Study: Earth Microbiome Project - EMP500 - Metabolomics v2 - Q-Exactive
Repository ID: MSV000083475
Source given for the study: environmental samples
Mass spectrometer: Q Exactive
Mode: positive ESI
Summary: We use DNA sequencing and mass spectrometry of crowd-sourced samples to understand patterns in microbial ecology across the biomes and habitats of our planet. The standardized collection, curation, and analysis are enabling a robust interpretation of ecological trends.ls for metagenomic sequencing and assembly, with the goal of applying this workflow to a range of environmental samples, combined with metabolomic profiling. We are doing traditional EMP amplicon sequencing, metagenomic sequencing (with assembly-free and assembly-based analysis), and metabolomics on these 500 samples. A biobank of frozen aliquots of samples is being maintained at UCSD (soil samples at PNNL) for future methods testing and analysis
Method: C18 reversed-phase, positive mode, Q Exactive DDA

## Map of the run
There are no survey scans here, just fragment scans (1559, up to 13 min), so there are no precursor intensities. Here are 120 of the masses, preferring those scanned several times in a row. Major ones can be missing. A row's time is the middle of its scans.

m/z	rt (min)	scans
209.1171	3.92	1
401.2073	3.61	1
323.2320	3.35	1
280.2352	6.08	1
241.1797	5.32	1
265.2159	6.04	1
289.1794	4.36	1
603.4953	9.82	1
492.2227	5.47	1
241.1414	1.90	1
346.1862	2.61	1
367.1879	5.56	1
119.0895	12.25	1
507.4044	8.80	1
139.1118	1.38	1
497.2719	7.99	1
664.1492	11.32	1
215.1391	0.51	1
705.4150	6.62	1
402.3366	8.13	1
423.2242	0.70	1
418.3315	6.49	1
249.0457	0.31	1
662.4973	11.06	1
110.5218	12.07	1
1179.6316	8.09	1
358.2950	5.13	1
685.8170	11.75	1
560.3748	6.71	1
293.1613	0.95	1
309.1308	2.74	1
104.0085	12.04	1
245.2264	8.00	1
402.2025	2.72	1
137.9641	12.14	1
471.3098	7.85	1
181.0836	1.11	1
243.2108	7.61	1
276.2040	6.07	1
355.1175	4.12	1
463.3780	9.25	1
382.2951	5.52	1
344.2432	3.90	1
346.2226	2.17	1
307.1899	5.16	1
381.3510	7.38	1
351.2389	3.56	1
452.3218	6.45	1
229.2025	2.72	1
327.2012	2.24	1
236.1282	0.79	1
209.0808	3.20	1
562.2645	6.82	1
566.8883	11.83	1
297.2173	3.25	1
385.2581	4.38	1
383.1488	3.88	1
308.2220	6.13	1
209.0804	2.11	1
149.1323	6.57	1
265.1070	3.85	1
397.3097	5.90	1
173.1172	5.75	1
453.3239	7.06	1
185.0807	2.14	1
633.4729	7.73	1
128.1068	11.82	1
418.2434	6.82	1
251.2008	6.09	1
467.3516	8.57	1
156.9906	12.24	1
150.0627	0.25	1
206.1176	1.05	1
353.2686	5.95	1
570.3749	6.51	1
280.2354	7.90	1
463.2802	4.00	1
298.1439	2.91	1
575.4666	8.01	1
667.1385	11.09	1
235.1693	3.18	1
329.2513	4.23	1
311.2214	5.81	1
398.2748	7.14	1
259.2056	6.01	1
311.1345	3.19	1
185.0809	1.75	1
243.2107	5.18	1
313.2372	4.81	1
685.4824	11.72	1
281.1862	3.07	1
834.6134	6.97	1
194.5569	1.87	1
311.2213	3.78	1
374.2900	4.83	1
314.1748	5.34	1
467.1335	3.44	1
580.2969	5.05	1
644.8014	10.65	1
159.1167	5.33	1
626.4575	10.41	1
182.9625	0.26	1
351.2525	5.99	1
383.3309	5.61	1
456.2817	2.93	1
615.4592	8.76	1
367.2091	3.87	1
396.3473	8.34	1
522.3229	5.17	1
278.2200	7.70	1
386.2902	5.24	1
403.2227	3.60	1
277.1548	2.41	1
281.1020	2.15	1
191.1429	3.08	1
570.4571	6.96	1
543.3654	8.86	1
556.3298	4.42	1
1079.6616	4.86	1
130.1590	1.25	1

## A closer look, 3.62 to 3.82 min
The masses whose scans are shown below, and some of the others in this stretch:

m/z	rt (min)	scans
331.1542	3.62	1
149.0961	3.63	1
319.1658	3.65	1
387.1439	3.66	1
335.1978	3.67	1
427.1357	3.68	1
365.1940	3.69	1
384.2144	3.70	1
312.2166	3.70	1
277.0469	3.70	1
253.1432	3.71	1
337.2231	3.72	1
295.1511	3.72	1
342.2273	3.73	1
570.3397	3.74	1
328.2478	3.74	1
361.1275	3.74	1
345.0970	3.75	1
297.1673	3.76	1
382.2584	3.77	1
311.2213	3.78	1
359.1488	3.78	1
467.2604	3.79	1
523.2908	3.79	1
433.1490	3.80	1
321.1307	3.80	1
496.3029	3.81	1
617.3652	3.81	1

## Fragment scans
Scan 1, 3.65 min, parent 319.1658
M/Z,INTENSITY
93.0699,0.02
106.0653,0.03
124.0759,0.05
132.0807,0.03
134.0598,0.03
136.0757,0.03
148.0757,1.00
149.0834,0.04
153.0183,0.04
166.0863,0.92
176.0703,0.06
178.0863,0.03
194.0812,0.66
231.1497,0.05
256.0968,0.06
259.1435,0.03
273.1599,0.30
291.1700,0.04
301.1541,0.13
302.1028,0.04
C17H23N2O4+; most likely C17H22N2O4 as [M+H]+. No structure assigned. Confidence 0.95.
Peak assignments: m/z 124.0759 C7H10NO+; m/z 148.0757 C9H10NO+; m/z 166.0863 C9H12NO2+; m/z 176.0703 C10H10NO2+; m/z 194.0812 C10H12NO3+; m/z 231.1497 C14H19N2O+ loss of C3H4O3; m/z 256.0968 C15H14NO3+; m/z 273.1599 C16H21N2O2+ loss of CH2O2; m/z 291.1700 C16H23N2O3+ loss of CO; m/z 301.1541 C17H21N2O3+ loss of H2O

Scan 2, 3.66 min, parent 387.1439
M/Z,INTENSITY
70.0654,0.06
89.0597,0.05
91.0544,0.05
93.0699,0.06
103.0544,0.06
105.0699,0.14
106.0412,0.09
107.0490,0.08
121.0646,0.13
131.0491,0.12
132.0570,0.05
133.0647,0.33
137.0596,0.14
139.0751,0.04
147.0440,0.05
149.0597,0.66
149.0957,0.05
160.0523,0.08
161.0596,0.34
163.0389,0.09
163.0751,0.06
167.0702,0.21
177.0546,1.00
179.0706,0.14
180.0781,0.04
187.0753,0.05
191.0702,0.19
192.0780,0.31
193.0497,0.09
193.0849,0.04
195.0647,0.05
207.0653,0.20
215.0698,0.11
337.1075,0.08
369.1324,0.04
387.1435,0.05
Composition C21H23O7+; not identified further. Confidence 1.00.
Peak assignments: m/z 89.0597 C4H9O2+; m/z 91.0544 C7H7+; m/z 93.0699 C7H9+; m/z 103.0544 C8H7+; m/z 105.0699 C8H9+; m/z 107.0490 C7H7O+; m/z 121.0646 C8H9O+; m/z 131.0491 C9H7O+; m/z 133.0647 C9H9O+; m/z 137.0596 C8H9O2+; m/z 139.0751 C8H11O2+; m/z 147.0440 C9H7O2+; m/z 149.0597 C9H9O2+; m/z 149.0957 C10H13O+; m/z 161.0596 C10H9O2+; m/z 163.0389 C9H7O3+; m/z 163.0751 C10H11O2+; m/z 167.0702 C9H11O3+; m/z 177.0546 C10H9O3+; m/z 179.0706 C10H11O3+; m/z 187.0753 C12H11O2+; m/z 191.0702 C11H11O3+; m/z 192.0780 C11H12O3+•; m/z 193.0497 C10H9O4+; m/z 195.0647 C10H11O4+; m/z 207.0653 C11H11O4+; m/z 215.0698 C13H11O3+; m/z 337.1075 C20H17O5+; m/z 387.1435 precursor

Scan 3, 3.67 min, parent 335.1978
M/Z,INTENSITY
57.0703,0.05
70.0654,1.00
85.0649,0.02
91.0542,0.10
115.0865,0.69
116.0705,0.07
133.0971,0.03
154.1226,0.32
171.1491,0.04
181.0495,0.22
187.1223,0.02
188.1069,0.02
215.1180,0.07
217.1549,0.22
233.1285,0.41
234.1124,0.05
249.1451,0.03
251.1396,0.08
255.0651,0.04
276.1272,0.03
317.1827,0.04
Low-mass fragments fit 154.1226 C9H16NO+, 116.0705 C5H10NO2+, 115.0865 C5H11N2O+, 91.0542 C7H7+, 70.0654 C4H8N+. No formula scored well. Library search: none.

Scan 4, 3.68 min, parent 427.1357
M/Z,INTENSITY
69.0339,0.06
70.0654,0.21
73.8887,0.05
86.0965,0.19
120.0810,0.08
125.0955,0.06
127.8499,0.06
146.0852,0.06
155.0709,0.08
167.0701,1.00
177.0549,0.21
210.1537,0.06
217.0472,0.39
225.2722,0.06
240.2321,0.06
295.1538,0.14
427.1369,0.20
Low-mass fragments fit 120.0810 C8H10N+, 86.0965 C5H12N+, 70.0654 C4H8N+, 69.0339 C4H5O+. No formula scored well. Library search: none.

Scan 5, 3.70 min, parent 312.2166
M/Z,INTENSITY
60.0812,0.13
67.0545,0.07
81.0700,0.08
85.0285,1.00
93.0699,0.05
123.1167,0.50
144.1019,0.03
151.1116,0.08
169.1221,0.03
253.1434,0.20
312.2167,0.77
CAR 10:2, C17H29NO4, [M+H]+; acylcarnitine by its class-specific fragments.
Peak assignments: m/z 60.0812 C3H10N+; m/z 67.0545 C5H7+; m/z 81.0700 C6H9+; m/z 85.0285 C4H5O2+; m/z 93.0699 C7H9+; m/z 123.1167 C9H15+; m/z 151.1116 C10H15O+; m/z 253.1434 C14H21O4+ loss of C3H9N; m/z 312.2167 precursor

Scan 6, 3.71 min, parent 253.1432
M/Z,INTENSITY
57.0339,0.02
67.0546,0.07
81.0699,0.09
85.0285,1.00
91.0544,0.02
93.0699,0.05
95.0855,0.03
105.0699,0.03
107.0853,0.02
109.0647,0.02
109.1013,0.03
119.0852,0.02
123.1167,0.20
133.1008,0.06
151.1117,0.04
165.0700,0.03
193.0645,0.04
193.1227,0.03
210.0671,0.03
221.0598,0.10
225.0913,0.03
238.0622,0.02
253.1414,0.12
C14H21O4+; most likely C14H20O4 as [M+H]+. No structure assigned. Confidence 0.82.
Peak assignments: m/z 67.0546 C5H7+; m/z 81.0699 C6H9+; m/z 85.0285 C4H5O2+; m/z 93.0699 C7H9+; m/z 123.1167 C9H15+; m/z 133.1008 C10H13+; m/z 151.1117 C10H15O+; m/z 253.1414 precursor
Possible structures for C14H20O4 [M+H]+ (probability): 0.12 CC1C2CC(C(=O)OC3COC(=O)C3)C(C2)C1C; 0.05 CC(=O)CC(=O)OC(=O)C1C(C=C(C)C)C1(C)C; 0.04 CC1C2CC(C(=O)OC3CCOC3=O)C(C2)C1C; 0.79 something else

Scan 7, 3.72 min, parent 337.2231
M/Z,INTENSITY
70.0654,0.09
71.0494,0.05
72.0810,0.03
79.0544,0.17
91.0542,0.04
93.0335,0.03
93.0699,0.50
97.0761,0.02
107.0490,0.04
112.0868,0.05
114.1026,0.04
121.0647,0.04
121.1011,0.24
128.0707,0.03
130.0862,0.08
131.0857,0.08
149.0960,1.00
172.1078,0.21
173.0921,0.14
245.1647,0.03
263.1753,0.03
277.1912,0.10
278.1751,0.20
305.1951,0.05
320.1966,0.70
Mass differences fit NH3 to 320.1966. Candidate ion formulas, none certain: C17H29N4O3+, score 0.85. Top candidate: [M+H]+ of C17H28N4O3. If C17H29N4O3+: fragment formulas: 320.1966 C17H26N3O3+, 278.1751 C16H24NO3+, 277.1912 C16H25N2O2+, 173.0921 C7H13N2O3+, 172.1078 C7H14N3O2+, 149.0960 C10H13O+, 131.0857 C10H11+, 130.0862 C6H12NO2+, 121.1011 C9H13+, 112.0868 C5H10N3+, 107.0490 C7H7O+, 93.0699 C7H9+, 91.0542 C7H7+, 79.0544 C6H7+, 71.0494 C4H7O+, 70.0654 C4H8N+. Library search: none.

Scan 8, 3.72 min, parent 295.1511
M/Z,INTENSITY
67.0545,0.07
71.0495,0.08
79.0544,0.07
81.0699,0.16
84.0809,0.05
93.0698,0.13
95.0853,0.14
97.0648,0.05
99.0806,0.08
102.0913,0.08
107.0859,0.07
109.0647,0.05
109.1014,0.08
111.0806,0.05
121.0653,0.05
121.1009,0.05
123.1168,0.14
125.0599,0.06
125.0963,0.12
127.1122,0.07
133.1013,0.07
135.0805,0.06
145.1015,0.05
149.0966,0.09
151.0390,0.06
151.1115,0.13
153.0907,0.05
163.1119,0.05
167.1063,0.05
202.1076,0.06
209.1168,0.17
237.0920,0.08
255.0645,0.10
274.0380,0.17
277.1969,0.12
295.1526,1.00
Low-mass fragments fit 151.1115 C10H15O+, 145.1015 C11H13+, 133.1013 C10H13+, 127.1122 C8H15O+, 125.0963 C8H13O+, 125.0599 C7H9O2+, 123.1168 C9H15+, 121.1009 C9H13+, 111.0806 C7H11O+, 109.1014 C8H13+, 109.0647 C7H9O+, 107.0859 C8H11+, 102.0913 C5H12NO+, 99.0806 C6H11O+, 97.0648 C6H9O+, 95.0853 C7H11+, 93.0698 C7H9+, 84.0809 C5H10N+, 81.0699 C6H9+, 79.0544 C6H7+, 71.0495 C4H7O+, 67.0545 C5H7+. No formula scored well. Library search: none.

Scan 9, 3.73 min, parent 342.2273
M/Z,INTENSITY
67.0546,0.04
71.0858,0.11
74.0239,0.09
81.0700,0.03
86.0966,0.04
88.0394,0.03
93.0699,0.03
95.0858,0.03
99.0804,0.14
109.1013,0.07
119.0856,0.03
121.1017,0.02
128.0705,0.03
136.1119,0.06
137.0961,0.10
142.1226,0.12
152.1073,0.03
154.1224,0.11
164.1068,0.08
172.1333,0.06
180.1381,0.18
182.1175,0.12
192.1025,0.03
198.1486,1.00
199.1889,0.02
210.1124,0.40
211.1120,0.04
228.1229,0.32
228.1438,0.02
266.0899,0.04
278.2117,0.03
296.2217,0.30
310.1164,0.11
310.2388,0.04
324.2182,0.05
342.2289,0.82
C18H32NO5+; most likely C18H31NO5 as [M+H]+. No structure assigned. Confidence 0.97. Class: Carboxylic acids and derivatives.
Peak assignments: m/z 71.0858 C5H11+; m/z 74.0239 C2H4NO2+; m/z 86.0966 C5H12N+; m/z 99.0804 C6H11O+; m/z 109.1013 C8H13+; m/z 136.1119 C9H14N+; m/z 137.0961 C9H13O+; m/z 142.1226 C8H16NO+; m/z 154.1224 C9H16NO+; m/z 164.1068 C10H14NO+; m/z 172.1333 C9H18NO2+; m/z 180.1381 C11H18NO+; m/z 182.1175 C10H16NO2+; m/z 198.1486 C11H20NO2+; m/z 210.1124 C11H16NO3+; m/z 228.1229 C11H18NO4+; m/z 296.2217 C17H30NO3+ loss of CH2O2; m/z 342.2289 precursor

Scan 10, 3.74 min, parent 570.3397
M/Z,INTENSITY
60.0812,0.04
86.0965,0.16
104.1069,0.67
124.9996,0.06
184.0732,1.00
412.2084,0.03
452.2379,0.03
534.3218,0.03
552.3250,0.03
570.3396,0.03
A weak lead: LPC 18:1;O3, C26H52NO10P, [M+H]+. Confidence 0.95.
Peak assignments: m/z 60.0812 C3H10N+; m/z 86.0965 C5H12N+; m/z 104.1069 C5H14NO+; m/z 124.9996 C2H6O4P+; m/z 184.0732 C5H15NO4P+; m/z 570.3396 precursor

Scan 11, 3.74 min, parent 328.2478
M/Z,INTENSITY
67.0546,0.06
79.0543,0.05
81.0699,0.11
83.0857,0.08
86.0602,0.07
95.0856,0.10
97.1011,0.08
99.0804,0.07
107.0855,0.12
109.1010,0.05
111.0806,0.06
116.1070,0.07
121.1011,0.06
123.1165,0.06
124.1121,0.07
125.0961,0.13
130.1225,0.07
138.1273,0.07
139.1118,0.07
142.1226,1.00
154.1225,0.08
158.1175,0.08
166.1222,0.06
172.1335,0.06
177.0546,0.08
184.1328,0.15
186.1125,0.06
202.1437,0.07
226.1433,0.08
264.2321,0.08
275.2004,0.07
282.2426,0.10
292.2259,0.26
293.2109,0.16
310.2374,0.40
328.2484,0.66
Composition C18H34NO4+; not identified further. Confidence 0.98.
Peak assignments: m/z 67.0546 C5H7+; m/z 79.0543 C6H7+; m/z 81.0699 C6H9+; m/z 83.0857 C6H11+; m/z 86.0602 C4H8NO+; m/z 95.0856 C7H11+; m/z 97.1011 C7H13+; m/z 99.0804 C6H11O+; m/z 107.0855 C8H11+; m/z 109.1010 C8H13+; m/z 111.0806 C7H11O+; m/z 116.1070 C6H14NO+; m/z 121.1011 C9H13+; m/z 123.1165 C9H15+; m/z 124.1121 C8H14N+; m/z 125.0961 C8H13O+; m/z 130.1225 C7H16NO+; m/z 138.1273 C9H16N+; m/z 139.1118 C9H15O+; m/z 142.1226 C8H16NO+; m/z 154.1225 C9H16NO+; m/z 158.1175 C8H16NO2+; m/z 166.1222 C10H16NO+; m/z 172.1335 C9H18NO2+; m/z 184.1328 C10H18NO2+; m/z 186.1125 C9H16NO3+; m/z 202.1437 C10H20NO3+; m/z 226.1433 C12H20NO3+; m/z 264.2321 C17H30NO+ loss of CH2O2 + H2O; m/z 275.2004 C18H27O2+ loss of 2 H2O + NH3; m/z 282.2426 C17H32NO2+ loss of CH2O2; m/z 293.2109 C18H29O3+ loss of H2O + NH3; m/z 310.2374 C18H32NO3+ loss of H2O; m/z 328.2484 precursor

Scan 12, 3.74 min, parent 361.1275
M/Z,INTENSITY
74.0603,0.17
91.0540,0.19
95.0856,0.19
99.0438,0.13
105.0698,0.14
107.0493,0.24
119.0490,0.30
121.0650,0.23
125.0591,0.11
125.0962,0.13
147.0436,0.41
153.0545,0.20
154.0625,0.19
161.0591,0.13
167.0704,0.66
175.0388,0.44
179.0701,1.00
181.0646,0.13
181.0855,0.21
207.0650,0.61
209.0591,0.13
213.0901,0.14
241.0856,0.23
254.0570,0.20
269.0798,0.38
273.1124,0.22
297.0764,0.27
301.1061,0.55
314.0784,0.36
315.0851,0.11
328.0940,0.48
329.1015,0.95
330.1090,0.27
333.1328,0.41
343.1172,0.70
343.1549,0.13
Composition C19H21O7+; not identified further. Confidence 1.00.
Peak assignments: m/z 91.0540 C7H7+; m/z 95.0856 C7H11+; m/z 99.0438 C5H7O2+; m/z 105.0698 C8H9+; m/z 107.0493 C7H7O+; m/z 119.0490 C8H7O+; m/z 121.0650 C8H9O+; m/z 125.0591 C7H9O2+; m/z 125.0962 C8H13O+; m/z 147.0436 C9H7O2+; m/z 153.0545 C8H9O3+; m/z 154.0625 C8H10O3+•; m/z 161.0591 C10H9O2+; m/z 167.0704 C9H11O3+; m/z 175.0388 C10H7O3+; m/z 179.0701 C10H11O3+; m/z 181.0646 C13H9O+; m/z 181.0855 C10H13O3+; m/z 207.0650 C11H11O4+; m/z 209.0591 C14H9O2+; m/z 213.0901 C14H13O2+; m/z 241.0856 C15H13O3+; m/z 254.0570 C15H10O4+•; m/z 269.0798 C16H13O4+ loss of C3H8O3; m/z 273.1124 C16H17O4+ loss of C3H4O3; m/z 297.0764 C17H13O5+; m/z 301.1061 C17H17O5+ loss of C2H4O2; m/z 314.0784 C17H14O6+•; m/z 328.0940 C18H16O6+•; m/z 329.1015 C18H17O6+ loss of CH4O; m/z 330.1090 C18H18O6+•; m/z 333.1328 C18H21O6+ loss of CO; m/z 343.1172 C19H19O6+ loss of H2O

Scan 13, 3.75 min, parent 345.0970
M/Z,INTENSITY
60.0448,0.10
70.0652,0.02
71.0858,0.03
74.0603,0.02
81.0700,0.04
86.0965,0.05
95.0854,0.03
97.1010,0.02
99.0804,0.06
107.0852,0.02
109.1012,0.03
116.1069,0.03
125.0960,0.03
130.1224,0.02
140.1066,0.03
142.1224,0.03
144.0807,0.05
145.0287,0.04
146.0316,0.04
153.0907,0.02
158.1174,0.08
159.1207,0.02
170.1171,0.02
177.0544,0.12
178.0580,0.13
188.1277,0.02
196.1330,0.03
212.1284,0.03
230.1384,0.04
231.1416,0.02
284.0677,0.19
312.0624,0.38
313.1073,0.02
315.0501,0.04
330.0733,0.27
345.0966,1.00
Low-mass fragments fit 170.1171 C9H16NO2+, 158.1174 C8H16NO2+, 144.0807 C10H10N+, 142.1224 C8H16NO+, 140.1066 C8H14NO+, 130.1224 C7H16NO+, 125.0960 C8H13O+, 116.1069 C6H14NO+, 109.1012 C8H13+, 107.0852 C8H11+, 99.0804 C6H11O+, 97.1010 C7H13+, 95.0854 C7H11+, 86.0965 C5H12N+, 81.0700 C6H9+, 74.0603 C3H8NO+, 71.0858 C5H11+, 70.0652 C4H8N+, 60.0448 C2H6NO+. No formula scored well. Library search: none.

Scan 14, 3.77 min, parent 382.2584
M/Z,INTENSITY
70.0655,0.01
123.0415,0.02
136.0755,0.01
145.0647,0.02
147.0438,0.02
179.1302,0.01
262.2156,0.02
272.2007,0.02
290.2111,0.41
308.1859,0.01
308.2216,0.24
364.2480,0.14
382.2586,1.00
C21H36NO5+; most likely C21H35NO5 as [M+H]+. No structure assigned. Confidence 0.77.
Peak assignments: m/z 145.0647 C10H9O+; m/z 262.2156 C17H28NO+; m/z 272.2007 C18H26NO+; m/z 290.2111 C18H28NO2+ loss of C3H8O3; m/z 308.2216 C18H30NO3+ loss of C3H6O2; m/z 364.2480 C21H34NO4+ loss of H2O; m/z 382.2586 precursor

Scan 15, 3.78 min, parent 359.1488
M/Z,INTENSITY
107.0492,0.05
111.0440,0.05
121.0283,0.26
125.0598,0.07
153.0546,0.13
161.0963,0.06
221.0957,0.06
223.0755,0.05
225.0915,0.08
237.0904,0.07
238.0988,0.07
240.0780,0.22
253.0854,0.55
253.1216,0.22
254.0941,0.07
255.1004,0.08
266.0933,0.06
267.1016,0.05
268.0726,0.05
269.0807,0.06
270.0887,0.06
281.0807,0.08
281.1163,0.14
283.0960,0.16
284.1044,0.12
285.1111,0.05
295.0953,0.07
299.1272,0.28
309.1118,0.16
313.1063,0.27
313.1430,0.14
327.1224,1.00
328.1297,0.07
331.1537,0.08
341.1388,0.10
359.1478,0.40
C20H23O6+; most likely C20H22O6 as [M+H]+. No structure assigned. Confidence 0.99. Class: 2-arylbenzofuran flavonoids.
Peak assignments: m/z 107.0492 C7H7O+; m/z 111.0440 C6H7O2+; m/z 121.0283 C7H5O2+; m/z 125.0598 C7H9O2+; m/z 153.0546 C8H9O3+; m/z 161.0963 C11H13O+; m/z 221.0957 C16H13O+; m/z 223.0755 C15H11O2+; m/z 225.0915 C15H13O2+; m/z 237.0904 C16H13O2+; m/z 240.0780 C15H12O3+•; m/z 253.0854 C16H13O3+; m/z 253.1216 C17H17O2+; m/z 267.1016 C17H15O3+ loss of C3H8O3; m/z 269.0807 C16H13O4+ loss of C4H10O2; m/z 281.0807 C17H13O4+; m/z 281.1163 C18H17O3+ loss of C2H6O3; m/z 283.0960 C17H15O4+ loss of C3H8O2; m/z 284.1044 C17H16O4+•; m/z 285.1111 C17H17O4+ loss of C3H6O2; m/z 299.1272 C18H19O4+ loss of C2H4O2; m/z 309.1118 C19H17O4+; m/z 313.1063 C18H17O5+ loss of C2H6O; m/z 313.1430 C19H21O4+ loss of CH2O2; m/z 327.1224 C19H19O5+ loss of CH4O; m/z 331.1537 C19H23O5+ loss of CO; m/z 341.1388 C20H21O5+ loss of H2O; m/z 359.1478 precursor
Possible structures for C20H22O6 [M+H]+ (probability): 0.49 COc1cc(-c2cc3cc(CCCO)cc(OC)c3o2)cc(OC)c1O; 0.51 something else

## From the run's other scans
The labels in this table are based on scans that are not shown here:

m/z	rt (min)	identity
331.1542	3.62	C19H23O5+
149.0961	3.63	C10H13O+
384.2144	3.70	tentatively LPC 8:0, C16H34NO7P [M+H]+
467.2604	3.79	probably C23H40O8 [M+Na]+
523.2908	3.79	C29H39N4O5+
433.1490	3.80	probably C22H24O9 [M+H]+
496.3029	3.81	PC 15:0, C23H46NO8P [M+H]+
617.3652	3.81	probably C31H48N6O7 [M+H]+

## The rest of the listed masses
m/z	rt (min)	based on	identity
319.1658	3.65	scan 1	probably C17H22N2O4 [M+H]+
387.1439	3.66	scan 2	C21H23O7+
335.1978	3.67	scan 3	unlabelled
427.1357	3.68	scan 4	unlabelled
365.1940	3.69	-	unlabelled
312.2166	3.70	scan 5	CAR 10:2, C17H29NO4 [M+H]+
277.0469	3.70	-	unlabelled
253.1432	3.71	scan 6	probably C14H20O4 [M+H]+
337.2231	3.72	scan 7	unlabelled
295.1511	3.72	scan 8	unlabelled
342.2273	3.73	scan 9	probably C18H31NO5 [M+H]+
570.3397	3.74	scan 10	tentatively LPC 18:1;O3, C26H52NO10P [M+H]+
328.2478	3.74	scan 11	C18H34NO4+
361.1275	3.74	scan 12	C19H21O7+
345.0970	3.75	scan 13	unlabelled
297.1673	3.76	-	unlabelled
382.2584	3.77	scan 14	probably C21H35NO5 [M+H]+
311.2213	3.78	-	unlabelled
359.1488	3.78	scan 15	probably C20H22O6 [M+H]+
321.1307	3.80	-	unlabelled